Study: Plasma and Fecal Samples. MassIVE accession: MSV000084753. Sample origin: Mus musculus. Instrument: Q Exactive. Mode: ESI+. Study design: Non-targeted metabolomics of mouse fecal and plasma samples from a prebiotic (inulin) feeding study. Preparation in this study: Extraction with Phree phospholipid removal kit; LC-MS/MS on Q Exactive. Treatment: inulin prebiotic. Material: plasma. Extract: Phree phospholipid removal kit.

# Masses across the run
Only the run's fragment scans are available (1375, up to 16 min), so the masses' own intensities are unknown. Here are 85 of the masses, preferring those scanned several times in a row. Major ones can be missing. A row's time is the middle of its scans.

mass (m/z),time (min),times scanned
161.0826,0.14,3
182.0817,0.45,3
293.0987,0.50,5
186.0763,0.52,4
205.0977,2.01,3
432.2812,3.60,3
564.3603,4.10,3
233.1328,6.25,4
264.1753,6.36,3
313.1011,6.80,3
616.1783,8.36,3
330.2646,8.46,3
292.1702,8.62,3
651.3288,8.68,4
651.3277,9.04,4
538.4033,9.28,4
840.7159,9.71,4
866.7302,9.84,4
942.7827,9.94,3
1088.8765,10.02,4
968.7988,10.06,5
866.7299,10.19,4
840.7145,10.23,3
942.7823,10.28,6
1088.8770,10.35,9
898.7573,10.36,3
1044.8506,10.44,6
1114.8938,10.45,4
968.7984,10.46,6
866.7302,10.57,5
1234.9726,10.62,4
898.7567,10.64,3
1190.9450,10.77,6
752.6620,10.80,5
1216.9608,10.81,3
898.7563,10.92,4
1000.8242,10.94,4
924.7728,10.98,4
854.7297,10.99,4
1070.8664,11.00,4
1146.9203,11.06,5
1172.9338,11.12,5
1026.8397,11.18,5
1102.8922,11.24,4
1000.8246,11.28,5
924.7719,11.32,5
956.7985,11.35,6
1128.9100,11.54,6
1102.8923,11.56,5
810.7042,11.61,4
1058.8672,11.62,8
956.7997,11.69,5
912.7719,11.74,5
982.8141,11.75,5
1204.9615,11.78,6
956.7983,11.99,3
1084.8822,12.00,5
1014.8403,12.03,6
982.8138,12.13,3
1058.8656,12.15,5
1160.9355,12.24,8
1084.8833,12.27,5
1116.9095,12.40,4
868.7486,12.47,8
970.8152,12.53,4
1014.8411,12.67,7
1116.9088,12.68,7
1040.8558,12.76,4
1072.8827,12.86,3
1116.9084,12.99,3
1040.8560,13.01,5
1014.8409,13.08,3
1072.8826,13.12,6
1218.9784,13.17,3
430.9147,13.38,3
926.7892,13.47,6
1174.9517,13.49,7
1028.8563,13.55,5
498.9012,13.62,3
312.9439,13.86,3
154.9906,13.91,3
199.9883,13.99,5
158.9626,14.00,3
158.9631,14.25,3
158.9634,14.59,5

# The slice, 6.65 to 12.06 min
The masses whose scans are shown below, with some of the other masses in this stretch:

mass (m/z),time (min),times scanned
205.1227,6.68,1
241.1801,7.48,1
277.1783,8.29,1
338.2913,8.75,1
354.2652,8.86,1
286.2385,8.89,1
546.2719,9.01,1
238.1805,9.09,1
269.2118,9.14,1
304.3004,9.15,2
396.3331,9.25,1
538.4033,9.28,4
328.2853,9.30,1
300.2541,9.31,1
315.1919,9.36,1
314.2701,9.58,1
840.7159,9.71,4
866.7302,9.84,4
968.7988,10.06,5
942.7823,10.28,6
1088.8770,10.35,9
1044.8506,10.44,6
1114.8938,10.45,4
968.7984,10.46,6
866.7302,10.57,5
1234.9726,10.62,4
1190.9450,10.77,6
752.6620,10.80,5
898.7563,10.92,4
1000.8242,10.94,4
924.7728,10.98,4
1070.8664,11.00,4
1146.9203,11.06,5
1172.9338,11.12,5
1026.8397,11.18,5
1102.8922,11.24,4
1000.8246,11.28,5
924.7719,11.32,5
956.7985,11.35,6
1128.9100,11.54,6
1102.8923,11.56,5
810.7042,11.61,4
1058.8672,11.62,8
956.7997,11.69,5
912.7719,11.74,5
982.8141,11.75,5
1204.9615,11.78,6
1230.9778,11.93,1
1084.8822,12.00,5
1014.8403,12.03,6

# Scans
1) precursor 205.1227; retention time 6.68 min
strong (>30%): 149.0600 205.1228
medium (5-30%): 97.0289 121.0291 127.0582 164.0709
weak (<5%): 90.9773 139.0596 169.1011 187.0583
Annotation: Ion formula C13H17O2+; adduct and structure open. May be an in-source fragment.
Peaks: 97.0289 = C5H5O2+; 121.0291 = C7H5O2+ loss of C6H12; 149.0600 = C9H9O2+ loss of C4H8; 205.1228 = C13H17O2+ precursor

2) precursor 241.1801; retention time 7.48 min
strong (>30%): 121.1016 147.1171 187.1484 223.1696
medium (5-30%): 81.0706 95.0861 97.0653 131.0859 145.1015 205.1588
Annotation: Ion formula C14H25O3+; adduct and structure open.
Peaks: 81.0706 = C6H9+; 95.0861 = C7H11+; 97.0653 = C6H9O+; 121.1016 = C9H13+; 131.0859 = C10H11+; 145.1015 = C11H13+; 147.1171 = C11H15+; 187.1484 = C14H19+ loss of 3 H2O; 205.1588 = C14H21O+ loss of 2 H2O; 223.1696 = C14H23O2+ loss of H2O

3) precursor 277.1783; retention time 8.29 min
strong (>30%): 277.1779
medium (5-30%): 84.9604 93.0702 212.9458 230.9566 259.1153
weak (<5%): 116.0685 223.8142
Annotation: Ion formula C15H26NaO3+; adduct and structure open. Another ion of the same compound would help confirm this.

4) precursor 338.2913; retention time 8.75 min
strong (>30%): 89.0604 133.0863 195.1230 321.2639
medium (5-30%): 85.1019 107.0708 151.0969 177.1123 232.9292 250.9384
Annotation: C17H40NO5+; most likely C17H36O5 as [M+NH4]+. No structure assigned. Class: Organooxygen compounds.
Peaks: 85.1019 = C6H13+; 107.0708 = C4H11O3+; 151.0969 = C6H15O4+; 195.1230 = C8H19O5+; 321.2639 = C17H37O5+ loss of NH3
Ranked candidates for C17H36O5 [M+NH4]+: 2-[2-[2-(2-nonoxyethoxy)ethoxy]ethoxy]ethanol, CCCCCCCCCOCCOCCOCCOCCO 34%; 2-[2-[2-[2-(7-methyloctoxy)ethoxy]ethoxy]ethoxy]ethanol, CC(C)CCCCCCOCCOCCOCCOCCO 6%; something else 60%

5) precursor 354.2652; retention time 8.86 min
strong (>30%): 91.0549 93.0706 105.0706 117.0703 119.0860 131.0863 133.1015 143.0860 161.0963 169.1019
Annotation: Ion formula C20H36NO4+; adduct and structure open.
Peaks: 91.0549 = C7H7+; 93.0706 = C7H9+; 105.0706 = C8H9+; 117.0703 = C9H9+; 119.0860 = C9H11+; 131.0863 = C10H11+; 133.1015 = C10H13+; 143.0860 = C11H11+; 161.0963 = C11H13O+; 169.1019 = C13H13+

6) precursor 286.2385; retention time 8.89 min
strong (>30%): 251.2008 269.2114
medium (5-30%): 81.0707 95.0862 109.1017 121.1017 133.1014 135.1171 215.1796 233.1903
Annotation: Ion formula C16H32NO3+; adduct and structure open.
Peaks: 81.0707 = C6H9+; 95.0862 = C7H11+; 109.1017 = C8H13+; 121.1017 = C9H13+; 133.1014 = C10H13+; 135.1171 = C10H15+; 215.1796 = C16H23+; 233.1903 = C16H25O+ loss of 2 H2O + NH3; 251.2008 = C16H27O2+ loss of H2O + NH3; 269.2114 = C16H29O3+ loss of NH3

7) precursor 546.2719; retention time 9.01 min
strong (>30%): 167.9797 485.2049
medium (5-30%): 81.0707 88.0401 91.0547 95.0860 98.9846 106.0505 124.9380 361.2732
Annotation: Low-mass fragments fit 106.0505 C3H8NO3+, 95.0860 C7H11+, 91.0547 C7H7+, 88.0401 C3H6NO2+, 81.0707 C6H9+.

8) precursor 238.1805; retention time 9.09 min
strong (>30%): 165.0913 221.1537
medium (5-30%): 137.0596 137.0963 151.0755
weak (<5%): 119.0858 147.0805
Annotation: Ion formula C14H24NO2+; adduct and structure open.
Peaks: 137.0596 = C8H9O2+; 137.0963 = C9H13O+; 151.0755 = C9H11O2+ loss of C5H13N; 165.0913 = C10H13O2+ loss of C4H11N; 221.1537 = C14H21O2+ loss of NH3

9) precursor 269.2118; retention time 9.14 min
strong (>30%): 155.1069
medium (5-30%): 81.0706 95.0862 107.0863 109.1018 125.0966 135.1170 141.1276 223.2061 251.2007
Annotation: Ion formula C16H29O3+; adduct and structure open.
Peaks: 81.0706 = C6H9+; 95.0862 = C7H11+; 107.0863 = C8H11+; 109.1018 = C8H13+; 125.0966 = C8H13O+; 135.1170 = C10H15+; 141.1276 = C9H17O+; 155.1069 = C9H15O2+; 223.2061 = C15H27O+ loss of CH2O2; 251.2007 = C16H27O2+ loss of H2O

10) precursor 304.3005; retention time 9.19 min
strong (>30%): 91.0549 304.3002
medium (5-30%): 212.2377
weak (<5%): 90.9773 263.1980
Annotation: Ion formula C21H38N+; adduct and structure open. Class: Benzene and substituted derivatives.
Peaks: 91.0549 = C7H7+; 212.2377 = C14H30N+ loss of C7H8; 304.3002 = C21H38N+ precursor

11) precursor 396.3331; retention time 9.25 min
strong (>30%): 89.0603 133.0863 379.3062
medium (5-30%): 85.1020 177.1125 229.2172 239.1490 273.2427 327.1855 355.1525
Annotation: C20H46NO6+; most likely C20H42O6 as [M+NH4]+. No structure assigned. Class: Organooxygen compounds.
Peaks: 85.1020 = C6H13+; 89.0603 = C4H9O2+; 133.0863 = C6H13O3+; 177.1125 = C8H17O4+; 239.1490 = C10H23O6+; 379.3062 = C20H43O6+ loss of NH3
Ranked candidates for C20H42O6 [M+NH4]+: 2-[2-[2-[2-(2-decoxyethoxy)ethoxy]ethoxy]ethoxy]ethanol, CCCCCCCCCCOCCOCCOCCOCCOCCO 52%; CCCCC(C)CCCCOCCOCCOCCOCCOCCO 6%; CCCCCCC(C)CCOCCOCCOCCOCCOCCO 5%; CC(C)CCCCCCCOCCOCCOCCOCCOCCO 4%; CCCCCC(C)CCCOCCOCCOCCOCCOCCO 4%; something else 29%

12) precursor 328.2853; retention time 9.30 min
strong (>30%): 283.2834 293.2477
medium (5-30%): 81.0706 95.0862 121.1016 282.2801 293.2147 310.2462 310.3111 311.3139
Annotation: Ion formula C19H38NO3+; adduct and structure open.
Peaks: 81.0706 = C6H9+; 95.0862 = C7H11+; 121.1016 = C9H13+; 282.2801 = C18H36NO+ loss of CH2O2; 293.2477 = C19H33O2+ loss of H2O + NH3

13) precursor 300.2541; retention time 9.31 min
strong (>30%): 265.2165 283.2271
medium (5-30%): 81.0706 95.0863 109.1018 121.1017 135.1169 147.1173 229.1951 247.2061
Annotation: C17H34NO3+; most likely C17H30O3 as [M+NH4]+. No structure assigned.
Peaks: 81.0706 = C6H9+; 95.0863 = C7H11+; 109.1018 = C8H13+; 121.1017 = C9H13+; 135.1169 = C10H15+; 147.1173 = C11H15+; 229.1951 = C17H25+; 247.2061 = C17H27O+ loss of 2 H2O + NH3; 265.2165 = C17H29O2+ loss of H2O + NH3; 283.2271 = C17H31O3+ loss of NH3

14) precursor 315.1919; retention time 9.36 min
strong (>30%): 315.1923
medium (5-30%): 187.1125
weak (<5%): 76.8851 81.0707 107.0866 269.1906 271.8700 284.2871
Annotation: Low-mass fragments fit 81.0707 C6H9+. Candidate ion formulas, none certain: C15H27N2O5+ 0.17.

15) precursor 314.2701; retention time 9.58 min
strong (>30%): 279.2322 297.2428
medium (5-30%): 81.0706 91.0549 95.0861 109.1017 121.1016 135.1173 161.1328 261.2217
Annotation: Ion formula C18H36NO3+; adduct and structure open.
Peaks: 81.0706 = C6H9+; 91.0549 = C7H7+; 95.0861 = C7H11+; 109.1017 = C8H13+; 121.1016 = C9H13+; 135.1173 = C10H15+; 161.1328 = C12H17+; 261.2217 = C18H29O+ loss of 2 H2O + NH3; 279.2322 = C18H31O2+ loss of H2O + NH3; 297.2428 = C18H33O3+ loss of NH3

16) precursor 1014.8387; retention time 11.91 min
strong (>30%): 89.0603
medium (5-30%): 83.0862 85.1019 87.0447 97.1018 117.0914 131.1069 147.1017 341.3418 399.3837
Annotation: C55H116NO14+; most likely C55H112O14 as [M+NH4]+. No structure assigned.
Peaks: 83.0862 = C6H11+; 85.1019 = C6H13+; 87.0447 = C4H7O2+; 97.1018 = C7H13+; 117.0914 = C6H13O2+; 131.1069 = C7H15O2+; 147.1017 = C7H15O3+; 341.3418 = C22H45O2+; 399.3837 = C25H51O3+
Ranked candidates for C55H112O14 [M+NH4]+: CCCCCCCCCCCCCCCCCCOCCOCCOCC(C)OCC(C)OCC(C)OCC(C)OCC(C)OCC(C)OCC(C)OCC(C)OCC(C)OCC(C)OCC(C)O (in silico) 10%; something else 90%

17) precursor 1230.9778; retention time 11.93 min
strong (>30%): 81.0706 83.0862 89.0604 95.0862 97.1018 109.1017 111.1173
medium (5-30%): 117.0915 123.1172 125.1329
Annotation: Low-mass fragments fit 125.1329 C9H17+, 123.1172 C9H15+, 117.0915 C6H13O2+, 111.1173 C8H15+, 109.1017 C8H13+, 97.1018 C7H13+, 95.0862 C7H11+, 89.0604 C4H9O2+, 83.0862 C6H11+, 81.0706 C6H9+.

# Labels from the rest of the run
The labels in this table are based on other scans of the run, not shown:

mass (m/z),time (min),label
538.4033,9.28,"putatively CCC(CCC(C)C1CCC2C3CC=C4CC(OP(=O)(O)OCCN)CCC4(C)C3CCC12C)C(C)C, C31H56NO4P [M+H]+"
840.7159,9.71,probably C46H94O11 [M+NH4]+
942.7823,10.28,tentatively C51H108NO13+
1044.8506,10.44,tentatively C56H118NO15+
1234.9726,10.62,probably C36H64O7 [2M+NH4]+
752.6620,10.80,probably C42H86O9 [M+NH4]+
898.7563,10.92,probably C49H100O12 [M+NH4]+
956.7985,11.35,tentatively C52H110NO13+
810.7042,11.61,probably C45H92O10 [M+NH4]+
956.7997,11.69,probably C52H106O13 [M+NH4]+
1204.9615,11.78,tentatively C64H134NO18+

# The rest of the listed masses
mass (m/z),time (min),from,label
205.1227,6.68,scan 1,C13H17O2+
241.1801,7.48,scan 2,C14H25O3+
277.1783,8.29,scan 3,probably C15H26NaO3+
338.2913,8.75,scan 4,probably C17H36O5 [M+NH4]+
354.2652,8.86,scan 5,C20H36NO4+
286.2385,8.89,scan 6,C16H32NO3+
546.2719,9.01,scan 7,unknown
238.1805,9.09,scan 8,C14H24NO2+
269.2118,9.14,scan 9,C16H29O3+
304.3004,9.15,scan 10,C21H38N+
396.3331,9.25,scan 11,probably C20H42O6 [M+NH4]+
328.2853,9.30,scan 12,C19H38NO3+
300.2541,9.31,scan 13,probably C17H30O3 [M+NH4]+
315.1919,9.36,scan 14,unknown
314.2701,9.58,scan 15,C18H36NO3+
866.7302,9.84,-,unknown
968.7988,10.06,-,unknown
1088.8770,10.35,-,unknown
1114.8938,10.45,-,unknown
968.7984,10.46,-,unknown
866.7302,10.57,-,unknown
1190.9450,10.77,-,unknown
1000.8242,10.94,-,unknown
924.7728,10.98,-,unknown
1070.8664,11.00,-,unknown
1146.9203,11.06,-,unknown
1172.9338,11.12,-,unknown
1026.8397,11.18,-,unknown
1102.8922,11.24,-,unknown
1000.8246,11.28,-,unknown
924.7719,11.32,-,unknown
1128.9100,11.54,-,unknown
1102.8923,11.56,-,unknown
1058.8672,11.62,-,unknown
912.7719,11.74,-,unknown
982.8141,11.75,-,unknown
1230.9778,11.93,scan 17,unknown
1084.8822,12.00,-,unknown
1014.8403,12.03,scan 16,probably C55H112O14 [M+NH4]+